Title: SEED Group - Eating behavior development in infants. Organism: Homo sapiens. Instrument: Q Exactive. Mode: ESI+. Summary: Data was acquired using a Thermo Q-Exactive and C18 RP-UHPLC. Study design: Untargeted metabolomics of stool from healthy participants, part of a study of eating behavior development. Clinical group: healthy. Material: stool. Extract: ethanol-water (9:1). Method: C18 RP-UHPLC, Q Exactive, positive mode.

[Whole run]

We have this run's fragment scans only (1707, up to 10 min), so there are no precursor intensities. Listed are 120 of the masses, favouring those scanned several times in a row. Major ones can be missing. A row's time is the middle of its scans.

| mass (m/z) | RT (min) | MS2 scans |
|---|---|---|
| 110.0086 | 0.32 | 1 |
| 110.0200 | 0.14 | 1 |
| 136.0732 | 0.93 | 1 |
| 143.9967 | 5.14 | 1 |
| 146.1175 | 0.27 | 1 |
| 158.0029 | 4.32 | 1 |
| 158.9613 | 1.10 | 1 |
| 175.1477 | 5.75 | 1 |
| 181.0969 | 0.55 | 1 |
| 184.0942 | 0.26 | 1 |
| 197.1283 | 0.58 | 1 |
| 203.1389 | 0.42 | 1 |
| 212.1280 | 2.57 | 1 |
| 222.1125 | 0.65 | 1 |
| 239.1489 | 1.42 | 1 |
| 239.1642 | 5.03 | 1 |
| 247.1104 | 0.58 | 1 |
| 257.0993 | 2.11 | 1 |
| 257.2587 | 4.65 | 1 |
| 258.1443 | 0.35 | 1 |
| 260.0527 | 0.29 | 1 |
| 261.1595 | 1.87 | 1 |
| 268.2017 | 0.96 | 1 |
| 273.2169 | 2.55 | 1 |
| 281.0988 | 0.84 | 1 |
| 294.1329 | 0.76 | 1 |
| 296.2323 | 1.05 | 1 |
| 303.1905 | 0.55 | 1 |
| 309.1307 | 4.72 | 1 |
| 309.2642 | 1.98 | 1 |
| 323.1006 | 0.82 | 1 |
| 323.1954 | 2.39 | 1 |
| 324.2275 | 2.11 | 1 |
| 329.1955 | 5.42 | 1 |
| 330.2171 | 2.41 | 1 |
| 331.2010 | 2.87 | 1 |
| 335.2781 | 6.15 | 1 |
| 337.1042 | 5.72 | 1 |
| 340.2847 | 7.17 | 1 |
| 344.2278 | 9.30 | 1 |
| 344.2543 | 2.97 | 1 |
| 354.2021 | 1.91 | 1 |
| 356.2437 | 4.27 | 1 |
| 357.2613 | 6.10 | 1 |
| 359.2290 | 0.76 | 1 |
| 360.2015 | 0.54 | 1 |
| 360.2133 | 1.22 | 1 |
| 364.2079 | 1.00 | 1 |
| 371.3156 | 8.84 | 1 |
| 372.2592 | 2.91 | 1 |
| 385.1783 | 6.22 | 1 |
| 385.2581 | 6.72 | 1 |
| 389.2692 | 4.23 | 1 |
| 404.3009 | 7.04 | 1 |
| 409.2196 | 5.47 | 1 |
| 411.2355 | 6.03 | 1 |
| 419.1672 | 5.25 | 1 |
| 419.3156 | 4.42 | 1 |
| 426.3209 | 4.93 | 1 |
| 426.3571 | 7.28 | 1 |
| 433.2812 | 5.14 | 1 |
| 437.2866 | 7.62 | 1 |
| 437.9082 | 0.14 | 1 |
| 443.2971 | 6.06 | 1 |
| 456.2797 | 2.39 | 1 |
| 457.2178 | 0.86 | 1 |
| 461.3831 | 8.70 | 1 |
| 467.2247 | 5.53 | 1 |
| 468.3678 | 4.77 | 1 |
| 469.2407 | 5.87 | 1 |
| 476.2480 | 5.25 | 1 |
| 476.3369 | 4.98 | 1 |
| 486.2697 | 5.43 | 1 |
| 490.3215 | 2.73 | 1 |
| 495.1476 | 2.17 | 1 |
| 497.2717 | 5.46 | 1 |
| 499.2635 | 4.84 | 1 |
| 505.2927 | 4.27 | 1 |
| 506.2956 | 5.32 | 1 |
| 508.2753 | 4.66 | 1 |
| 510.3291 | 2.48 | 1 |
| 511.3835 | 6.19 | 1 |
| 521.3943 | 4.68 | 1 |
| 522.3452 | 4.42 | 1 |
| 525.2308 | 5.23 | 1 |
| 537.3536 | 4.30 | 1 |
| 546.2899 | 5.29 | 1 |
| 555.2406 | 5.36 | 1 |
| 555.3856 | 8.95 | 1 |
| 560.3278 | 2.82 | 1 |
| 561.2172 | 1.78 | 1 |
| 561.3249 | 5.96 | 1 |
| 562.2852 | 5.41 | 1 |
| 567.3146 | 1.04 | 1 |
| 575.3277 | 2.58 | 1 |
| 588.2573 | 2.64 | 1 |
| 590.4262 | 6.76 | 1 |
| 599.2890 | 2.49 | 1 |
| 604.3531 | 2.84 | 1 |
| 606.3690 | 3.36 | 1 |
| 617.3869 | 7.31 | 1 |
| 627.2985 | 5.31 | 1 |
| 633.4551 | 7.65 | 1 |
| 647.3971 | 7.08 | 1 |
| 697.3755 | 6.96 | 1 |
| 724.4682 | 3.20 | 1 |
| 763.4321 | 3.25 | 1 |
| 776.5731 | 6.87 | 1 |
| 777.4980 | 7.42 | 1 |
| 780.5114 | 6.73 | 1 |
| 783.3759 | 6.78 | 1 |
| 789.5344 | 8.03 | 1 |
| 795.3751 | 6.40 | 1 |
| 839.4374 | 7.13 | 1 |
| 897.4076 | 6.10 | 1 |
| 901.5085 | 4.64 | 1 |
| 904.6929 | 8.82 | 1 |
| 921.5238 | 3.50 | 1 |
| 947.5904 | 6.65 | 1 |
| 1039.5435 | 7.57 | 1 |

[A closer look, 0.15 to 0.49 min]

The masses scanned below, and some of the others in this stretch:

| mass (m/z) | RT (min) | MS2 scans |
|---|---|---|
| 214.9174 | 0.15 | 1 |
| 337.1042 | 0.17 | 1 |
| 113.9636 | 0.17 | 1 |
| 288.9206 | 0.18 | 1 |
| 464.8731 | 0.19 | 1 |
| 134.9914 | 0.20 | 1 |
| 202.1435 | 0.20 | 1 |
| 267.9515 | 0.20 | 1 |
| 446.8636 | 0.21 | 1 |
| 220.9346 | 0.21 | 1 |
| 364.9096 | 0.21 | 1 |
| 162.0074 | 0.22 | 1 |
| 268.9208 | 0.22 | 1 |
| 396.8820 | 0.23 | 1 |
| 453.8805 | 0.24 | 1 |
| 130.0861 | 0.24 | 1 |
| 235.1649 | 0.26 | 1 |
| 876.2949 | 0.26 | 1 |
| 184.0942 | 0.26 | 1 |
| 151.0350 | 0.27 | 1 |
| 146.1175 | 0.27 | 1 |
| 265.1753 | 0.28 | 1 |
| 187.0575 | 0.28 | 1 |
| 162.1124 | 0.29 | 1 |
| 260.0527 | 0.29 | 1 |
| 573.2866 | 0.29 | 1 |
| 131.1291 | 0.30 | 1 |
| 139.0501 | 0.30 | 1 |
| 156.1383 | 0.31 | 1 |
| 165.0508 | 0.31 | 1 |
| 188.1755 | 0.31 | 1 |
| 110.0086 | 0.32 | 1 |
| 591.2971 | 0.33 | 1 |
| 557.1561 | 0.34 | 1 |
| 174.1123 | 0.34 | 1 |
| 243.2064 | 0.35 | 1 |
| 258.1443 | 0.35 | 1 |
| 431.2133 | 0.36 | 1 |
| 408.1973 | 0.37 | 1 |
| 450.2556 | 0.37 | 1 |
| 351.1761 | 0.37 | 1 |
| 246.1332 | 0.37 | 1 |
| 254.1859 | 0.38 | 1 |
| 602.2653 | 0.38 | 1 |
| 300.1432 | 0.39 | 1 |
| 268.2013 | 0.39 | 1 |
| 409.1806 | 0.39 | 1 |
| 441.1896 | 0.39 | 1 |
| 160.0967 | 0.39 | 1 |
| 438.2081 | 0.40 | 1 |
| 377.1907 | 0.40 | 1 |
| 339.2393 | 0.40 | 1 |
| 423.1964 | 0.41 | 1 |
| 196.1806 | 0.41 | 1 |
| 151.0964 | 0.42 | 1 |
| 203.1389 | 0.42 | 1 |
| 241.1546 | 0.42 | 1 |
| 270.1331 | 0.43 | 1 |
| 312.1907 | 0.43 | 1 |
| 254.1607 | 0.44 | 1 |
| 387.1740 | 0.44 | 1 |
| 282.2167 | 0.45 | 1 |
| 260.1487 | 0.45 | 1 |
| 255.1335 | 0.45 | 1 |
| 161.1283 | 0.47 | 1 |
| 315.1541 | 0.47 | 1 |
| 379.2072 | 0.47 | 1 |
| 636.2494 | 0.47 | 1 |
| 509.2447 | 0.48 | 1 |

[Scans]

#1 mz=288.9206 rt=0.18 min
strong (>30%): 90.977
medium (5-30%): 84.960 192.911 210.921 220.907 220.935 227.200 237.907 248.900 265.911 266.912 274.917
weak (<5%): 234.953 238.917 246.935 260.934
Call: Reads as inorganic or metal-containing ion. Estimated probability 0.80.

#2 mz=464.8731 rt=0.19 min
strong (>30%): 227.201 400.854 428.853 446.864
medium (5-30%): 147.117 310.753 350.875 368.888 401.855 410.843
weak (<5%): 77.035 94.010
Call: Reads as inorganic or metal-containing ion. Estimated probability 0.80.

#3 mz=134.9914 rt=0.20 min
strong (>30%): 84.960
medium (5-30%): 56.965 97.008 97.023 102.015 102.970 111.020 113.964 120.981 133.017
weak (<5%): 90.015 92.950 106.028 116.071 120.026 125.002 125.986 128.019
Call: Reads as inorganic or metal-containing ion. This scan alone may not settle the call. Estimated probability 0.78.

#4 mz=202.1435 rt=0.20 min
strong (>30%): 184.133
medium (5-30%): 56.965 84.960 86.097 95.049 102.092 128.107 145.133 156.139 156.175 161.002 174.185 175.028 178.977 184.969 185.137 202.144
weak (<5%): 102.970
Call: Tentative composition C10H20NO3+. Estimated probability 0.88.
Peaks:
86.097 C5H12N+
95.049 C6H7O+
102.092 C5H12NO+
128.107 C7H14NO+
156.139 C9H18NO+
184.133 C10H18NO2+
202.144 C10H20NO3+ (precursor)

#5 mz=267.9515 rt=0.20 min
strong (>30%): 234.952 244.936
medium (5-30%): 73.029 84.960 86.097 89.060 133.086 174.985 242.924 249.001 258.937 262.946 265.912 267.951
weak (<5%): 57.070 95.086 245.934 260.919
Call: Reads as inorganic or metal-containing ion. Estimated probability 0.80.

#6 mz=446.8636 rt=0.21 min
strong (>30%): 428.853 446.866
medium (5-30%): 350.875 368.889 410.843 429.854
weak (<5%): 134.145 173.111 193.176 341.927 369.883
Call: Reads as inorganic or metal-containing ion. Estimated probability 0.80.

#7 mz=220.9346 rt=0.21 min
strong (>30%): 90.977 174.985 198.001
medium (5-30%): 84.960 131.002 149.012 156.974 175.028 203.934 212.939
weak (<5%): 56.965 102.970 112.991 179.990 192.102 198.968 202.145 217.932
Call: Reads as inorganic or metal-containing ion. Estimated probability 0.80.

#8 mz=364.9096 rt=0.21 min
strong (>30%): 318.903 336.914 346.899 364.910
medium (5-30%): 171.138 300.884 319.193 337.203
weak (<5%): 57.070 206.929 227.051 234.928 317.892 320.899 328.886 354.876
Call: Reads as inorganic or metal-containing ion. Estimated probability 0.80.

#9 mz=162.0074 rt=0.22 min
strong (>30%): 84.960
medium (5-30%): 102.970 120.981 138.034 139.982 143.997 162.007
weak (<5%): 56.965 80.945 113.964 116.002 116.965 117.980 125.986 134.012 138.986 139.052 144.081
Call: Reads as inorganic or metal-containing ion. Estimated probability 0.80.

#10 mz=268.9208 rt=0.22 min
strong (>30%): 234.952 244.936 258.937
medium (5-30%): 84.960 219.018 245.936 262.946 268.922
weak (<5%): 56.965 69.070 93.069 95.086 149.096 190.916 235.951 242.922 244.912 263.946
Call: Reads as inorganic or metal-containing ion. Estimated probability 0.80.

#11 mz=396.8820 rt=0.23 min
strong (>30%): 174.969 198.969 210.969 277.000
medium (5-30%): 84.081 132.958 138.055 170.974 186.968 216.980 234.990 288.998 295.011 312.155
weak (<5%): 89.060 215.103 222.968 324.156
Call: Reads as inorganic or metal-containing ion. This scan alone may not settle the call. Estimated probability 0.78.

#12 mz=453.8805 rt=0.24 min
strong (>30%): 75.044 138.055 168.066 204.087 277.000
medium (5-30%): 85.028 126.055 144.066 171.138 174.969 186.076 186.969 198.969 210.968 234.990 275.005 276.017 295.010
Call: Reads as inorganic or metal-containing ion. This scan alone may not settle the call. Estimated probability 0.78.

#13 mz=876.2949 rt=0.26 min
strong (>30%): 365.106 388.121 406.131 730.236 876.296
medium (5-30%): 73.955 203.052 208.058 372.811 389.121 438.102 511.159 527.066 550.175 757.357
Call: Ion C32H55NNaO25+, likely [M+Na]+ of C32H55NO25; structure open. Estimated probability 0.94. Class: Organooxygen compounds.
Peaks:
203.052 C6H12NaO6+
208.058 C8H11NNaO4+
365.106 C12H22NaO11+
388.121 C14H23NNaO10+
406.131 C14H25NNaO11+
730.236 C26H45NNaO21+
876.296 C32H55NNaO25+ (precursor)
Ranked candidates for C32H55NO25 [M+Na]+:
Lacto-N-fucopentaose V, CC(=O)NC1C(OC2C(O)C(CO)OC(OC(C(O)CO)C(OC3OC(C)C(O)C(O)C3O)C(O)C=O)C2O)OC(CO)C(O)C1OC1OC(CO)C(O)C(O)C1O, p=0.20
CC(=O)NC1C(OC2C(O)C(CO)OC(OC3C(CO)OC(O)C(O)C3OC3OC(C)C(O)C(O)C3O)C2O)OC(CO)C(O)C1OC1OC(CO)C(O)C(O)C1O, p=0.17
CC(=O)NC1C(OC2C(O)C(CO)OC(OC3C(CO)OC(O)C(O)C3O)C2O)OC(CO)C(OC2OC(C)C(O)C(O)C2O)C1OC1OC(CO)C(O)C(O)C1O, p=0.11
CC(=O)NC1C(OC2C(O)C(CO)OC(OC3C(CO)OC(OC4OC(C)C(O)C(O)C4O)C(O)C3O)C2O)OC(CO)C(O)C1OC1OC(CO)C(O)C(O)C1O, p=0.06
other, p=0.46

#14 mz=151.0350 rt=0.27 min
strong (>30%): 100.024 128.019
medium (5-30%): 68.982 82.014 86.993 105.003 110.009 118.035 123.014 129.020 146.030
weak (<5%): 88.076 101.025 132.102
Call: Likely magnesium adduct ion: MgC5H7N2O2+. Estimated probability 0.79.

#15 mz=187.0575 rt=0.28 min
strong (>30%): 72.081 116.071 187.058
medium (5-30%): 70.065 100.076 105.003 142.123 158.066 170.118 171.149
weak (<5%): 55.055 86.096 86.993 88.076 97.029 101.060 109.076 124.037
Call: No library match. No confident formula. Fragments with one fitting formula: 101.060 C5H9O2+, 55.055 C4H7+.

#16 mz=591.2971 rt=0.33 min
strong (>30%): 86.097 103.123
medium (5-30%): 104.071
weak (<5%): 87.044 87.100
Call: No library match. Ranked ion formulas (unconfirmed): C23H47N2O15+, score 0.17. Fragments with one fitting formula: 104.071 C4H10NO2+, 103.123 C5H15N2+, 86.097 C5H12N+. Commonly read as 86.097 (leucine or isoleucine immonium), though other structures fit.

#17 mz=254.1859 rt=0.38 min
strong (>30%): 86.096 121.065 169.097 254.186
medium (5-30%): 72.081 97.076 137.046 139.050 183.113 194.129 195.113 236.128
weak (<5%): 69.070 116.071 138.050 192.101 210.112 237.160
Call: Tentative composition C13H24N3O2+. Estimated probability 0.81.
Peaks:
69.070 C5H9+
72.081 C4H10N+
86.096 C5H12N+
97.076 C5H9N2+
116.071 C5H10NO2+
121.065 C8H9O+
139.050 C6H7N2O2+
169.097 C8H13N2O2+
183.113 C9H15N2O2+
194.129 C10H16N3O+
195.113 C10H15N2O2+
237.160 C13H21N2O2+
254.186 C13H24N3O2+ (precursor)

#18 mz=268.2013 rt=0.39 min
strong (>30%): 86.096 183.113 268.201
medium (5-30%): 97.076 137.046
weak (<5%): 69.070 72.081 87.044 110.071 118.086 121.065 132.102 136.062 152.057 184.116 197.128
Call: Tentative composition C14H26N3O2+. This scan alone may not settle the call. Estimated probability 0.79.
Peaks:
72.081 C4H10N+
86.096 C5H12N+
87.044 C4H7O2+
97.076 C5H9N2+
110.071 C5H8N3+
118.086 C5H12NO2+
183.113 C9H15N2O2+
197.128 C10H17N2O2+
268.201 C14H26N3O2+ (precursor)

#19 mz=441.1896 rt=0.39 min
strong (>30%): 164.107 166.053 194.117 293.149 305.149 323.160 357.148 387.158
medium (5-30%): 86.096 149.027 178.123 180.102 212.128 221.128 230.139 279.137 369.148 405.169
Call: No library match. Ranked ion formulas (unconfirmed): C17H33N2O9S+, score 0.16. Losses from the precursor: 2 H2O to 405.169, 3 H2O to 387.158, C6H10O5 to 279.137. Fragments with one fitting formula: 164.107 C10H14NO+, 86.096 C5H12N+. Commonly read as 86.096 (leucine or isoleucine immonium), though other structures fit.

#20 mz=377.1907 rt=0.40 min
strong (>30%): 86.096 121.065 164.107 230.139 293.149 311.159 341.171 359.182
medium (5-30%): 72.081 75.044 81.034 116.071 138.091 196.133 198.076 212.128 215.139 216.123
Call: Tentative composition C16H29N2O8+. This scan alone may not settle the call. Estimated probability 0.59.
Peaks:
72.081 C4H10N+
75.044 C3H7O2+
81.034 C5H5O+
86.096 C5H12N+
116.071 C5H10NO2+
121.065 C8H9O+
138.091 C8H12NO+
164.107 C10H14NO+
196.133 C11H18NO2+
198.076 C9H12NO4+
212.128 C11H18NO3+
215.139 C10H19N2O3+
216.123 C10H18NO4+
230.139 C11H20NO4+
293.149 C15H21N2O4+
311.159 C15H23N2O5+
341.171 C16H25N2O6+
359.182 C16H27N2O7+

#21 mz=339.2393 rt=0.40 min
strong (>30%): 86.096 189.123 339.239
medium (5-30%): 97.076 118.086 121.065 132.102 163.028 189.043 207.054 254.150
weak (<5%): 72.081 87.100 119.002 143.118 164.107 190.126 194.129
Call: Tentative composition C17H31N4O3+. This ion alone may not settle the call. Estimated probability 0.53.
Peaks:
86.096 C5H12N+
97.076 C5H9N2+
118.086 C5H12NO2+
121.065 C8H9O+
132.102 C6H14NO2+
189.123 C8H17N2O3+
254.150 C12H20N3O3+
339.239 C17H31N4O3+ (precursor)

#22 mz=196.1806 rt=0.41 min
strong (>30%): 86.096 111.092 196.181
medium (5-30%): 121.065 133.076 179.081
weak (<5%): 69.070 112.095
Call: Tentative composition C11H22N3+. Estimated probability 0.51.
Peaks:
86.096 C5H12N+
111.092 C6H11N2+
196.181 C11H22N3+ (precursor)
Ranked candidates for C11H21N3 [M+H]+:
di(piperidin-1-yl)methanimine, N=C(N1CCCCC1)N1CCCCC1, p=0.23
other, p=0.77

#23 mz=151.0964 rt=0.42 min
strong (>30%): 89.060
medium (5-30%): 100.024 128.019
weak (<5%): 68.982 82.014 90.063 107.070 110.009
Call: [M+H]+ of C6H14O4; best candidate, uncertain: Triethylene glycol, OCCOCCOCCO. Estimated probability 0.59. Class: Organooxygen compounds.
Peaks:
89.060 C4H9O2+
Ranked candidates for C6H14O4 [M+H]+:
Triethylene glycol, OCCOCCOCCO, p=0.59
other, p=0.41

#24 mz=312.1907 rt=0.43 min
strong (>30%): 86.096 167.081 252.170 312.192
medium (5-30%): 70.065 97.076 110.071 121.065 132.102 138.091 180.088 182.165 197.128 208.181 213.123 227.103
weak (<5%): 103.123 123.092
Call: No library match. Ranked ion formulas (unconfirmed): C15H26N3O4+, score 0.10. Losses from the precursor: C2H4O2 to 252.170. Fragments with one fitting formula: 167.081 C8H11N2O2+, 138.091 C8H12NO+, 132.102 C6H14NO2+, 121.065 C8H9O+, 110.071 C5H8N3+, 97.076 C5H9N2+, 86.096 C5H12N+, 70.065 C4H8N+. Commonly read as 86.096 (leucine or isoleucine immonium), though other structures fit.

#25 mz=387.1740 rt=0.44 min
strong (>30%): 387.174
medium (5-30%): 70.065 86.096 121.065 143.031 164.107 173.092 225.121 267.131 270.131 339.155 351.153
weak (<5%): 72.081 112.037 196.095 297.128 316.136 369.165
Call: Tentative composition C15H28N2NaO8+. This ion alone may not settle the call. Estimated probability 0.67.
Peaks:
70.065 C4H8N+
72.081 C4H10N+
86.096 C5H12N+
112.037 C3H7NNaO2+
121.065 C8H9O+
143.031 C4H8NaO4+
164.107 C10H14NO+
173.092 C7H13N2O3+
196.095 C8H15NNaO3+
225.121 C9H18N2NaO3+
267.131 C11H20N2NaO4+
270.131 C11H21NNaO5+
297.128 C10H21N2O8+
316.136 C12H23NNaO7+
369.165 C15H26N2NaO7+
387.174 C15H28N2NaO8+ (precursor)

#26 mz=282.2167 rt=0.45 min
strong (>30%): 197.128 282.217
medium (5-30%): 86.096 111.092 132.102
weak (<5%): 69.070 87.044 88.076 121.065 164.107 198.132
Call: Ion C15H28N3O2+, likely [M+H]+ of C15H27N3O2; structure open. Estimated probability 0.81.
Peaks:
86.096 C5H12N+
111.092 C6H11N2+
121.065 C8H9O+
132.102 C6H14NO2+
197.128 C10H17N2O2+
282.217 C15H28N3O2+ (precursor)
Ranked candidates for C15H27N3O2 [M+H]+:
CC1NC(=O)NC1CCCCCC(=O)N1CCCCC1 (in silico), p=0.12
other, p=0.88

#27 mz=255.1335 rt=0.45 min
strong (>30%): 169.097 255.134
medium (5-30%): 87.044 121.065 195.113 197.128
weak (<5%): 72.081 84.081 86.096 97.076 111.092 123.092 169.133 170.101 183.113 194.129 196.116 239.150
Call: Ion C12H19N2O4+, likely [M+H]+ of C12H18N2O4; structure open. This scan alone may not settle the call. Estimated probability 0.74.
Peaks:
87.044 C4H7O2+
97.076 C5H9N2+
121.065 C8H9O+
123.092 C7H11N2+
169.097 C8H13N2O2+
169.133 C9H17N2O+
183.113 C9H15N2O2+
195.113 C10H15N2O2+
197.128 C10H17N2O2+
255.134 C12H19N2O4+ (precursor)

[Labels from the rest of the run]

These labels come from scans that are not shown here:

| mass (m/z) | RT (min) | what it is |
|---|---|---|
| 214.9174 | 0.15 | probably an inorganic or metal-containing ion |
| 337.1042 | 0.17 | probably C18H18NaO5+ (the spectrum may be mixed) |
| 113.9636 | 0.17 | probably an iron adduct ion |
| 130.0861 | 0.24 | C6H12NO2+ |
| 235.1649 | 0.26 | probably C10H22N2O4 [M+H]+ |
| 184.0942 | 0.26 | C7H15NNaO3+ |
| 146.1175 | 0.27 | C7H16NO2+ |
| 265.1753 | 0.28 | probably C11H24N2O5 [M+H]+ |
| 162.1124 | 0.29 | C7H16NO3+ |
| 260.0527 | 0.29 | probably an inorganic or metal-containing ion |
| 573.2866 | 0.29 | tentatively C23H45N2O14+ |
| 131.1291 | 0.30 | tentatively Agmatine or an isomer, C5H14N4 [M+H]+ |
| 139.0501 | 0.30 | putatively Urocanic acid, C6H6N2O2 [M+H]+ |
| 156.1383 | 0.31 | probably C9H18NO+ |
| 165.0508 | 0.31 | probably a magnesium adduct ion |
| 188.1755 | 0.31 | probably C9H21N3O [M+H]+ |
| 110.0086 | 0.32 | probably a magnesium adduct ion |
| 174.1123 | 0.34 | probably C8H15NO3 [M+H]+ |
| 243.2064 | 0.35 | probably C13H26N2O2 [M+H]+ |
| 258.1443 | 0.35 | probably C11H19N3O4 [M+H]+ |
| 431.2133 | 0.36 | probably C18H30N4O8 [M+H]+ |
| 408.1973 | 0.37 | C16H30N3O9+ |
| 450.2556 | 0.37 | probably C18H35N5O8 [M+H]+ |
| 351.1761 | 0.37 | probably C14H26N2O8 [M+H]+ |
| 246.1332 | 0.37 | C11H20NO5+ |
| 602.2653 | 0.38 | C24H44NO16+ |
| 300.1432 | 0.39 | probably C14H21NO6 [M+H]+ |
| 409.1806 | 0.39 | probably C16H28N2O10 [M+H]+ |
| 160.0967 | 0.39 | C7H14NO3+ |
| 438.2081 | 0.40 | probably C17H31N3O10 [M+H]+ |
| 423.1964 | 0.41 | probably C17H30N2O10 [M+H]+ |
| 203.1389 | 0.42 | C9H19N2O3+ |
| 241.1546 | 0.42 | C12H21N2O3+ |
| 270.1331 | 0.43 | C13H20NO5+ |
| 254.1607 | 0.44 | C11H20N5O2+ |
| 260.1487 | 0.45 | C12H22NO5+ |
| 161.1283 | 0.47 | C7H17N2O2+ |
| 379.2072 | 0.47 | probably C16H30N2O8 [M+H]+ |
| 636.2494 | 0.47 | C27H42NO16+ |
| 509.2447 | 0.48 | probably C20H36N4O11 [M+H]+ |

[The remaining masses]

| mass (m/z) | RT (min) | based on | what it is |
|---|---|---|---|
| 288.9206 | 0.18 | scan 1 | probably an inorganic or metal-containing ion |
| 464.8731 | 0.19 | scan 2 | probably an inorganic or metal-containing ion |
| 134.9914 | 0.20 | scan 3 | probably an inorganic or metal-containing ion |
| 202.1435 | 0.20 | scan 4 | tentatively C10H20NO3+ |
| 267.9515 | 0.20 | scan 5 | probably an inorganic or metal-containing ion |
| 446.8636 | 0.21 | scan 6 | probably an inorganic or metal-containing ion |
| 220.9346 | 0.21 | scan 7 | probably an inorganic or metal-containing ion |
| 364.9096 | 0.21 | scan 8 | probably an inorganic or metal-containing ion |
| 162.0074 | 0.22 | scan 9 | probably an inorganic or metal-containing ion |
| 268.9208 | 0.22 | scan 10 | probably an inorganic or metal-containing ion |
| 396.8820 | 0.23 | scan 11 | probably an inorganic or metal-containing ion |
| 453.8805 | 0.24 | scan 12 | probably an inorganic or metal-containing ion |
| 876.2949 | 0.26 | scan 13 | probably C32H55NO25 [M+Na]+ |
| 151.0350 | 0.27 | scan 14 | probably a magnesium adduct ion |
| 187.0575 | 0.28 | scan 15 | unlabelled |
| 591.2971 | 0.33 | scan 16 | unlabelled |
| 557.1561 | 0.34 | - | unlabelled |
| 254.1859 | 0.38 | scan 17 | tentatively C13H24N3O2+ |
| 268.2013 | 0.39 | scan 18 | tentatively C14H26N3O2+ |
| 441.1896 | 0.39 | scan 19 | unlabelled |
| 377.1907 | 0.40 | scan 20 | tentatively C16H29N2O8+ |
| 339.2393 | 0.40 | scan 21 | tentatively C17H31N4O3+ |
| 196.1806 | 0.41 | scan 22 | tentatively C11H22N3+ |
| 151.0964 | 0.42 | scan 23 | tentatively Triethylene glycol, C6H14O4 [M+H]+, usually a lab contaminant |
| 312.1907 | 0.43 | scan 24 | unlabelled |
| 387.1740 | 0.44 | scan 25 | tentatively C15H28N2NaO8+ |
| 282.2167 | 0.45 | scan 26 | probably C15H27N3O2 [M+H]+ |
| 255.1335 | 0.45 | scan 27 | probably C12H18N2O4 [M+H]+ |
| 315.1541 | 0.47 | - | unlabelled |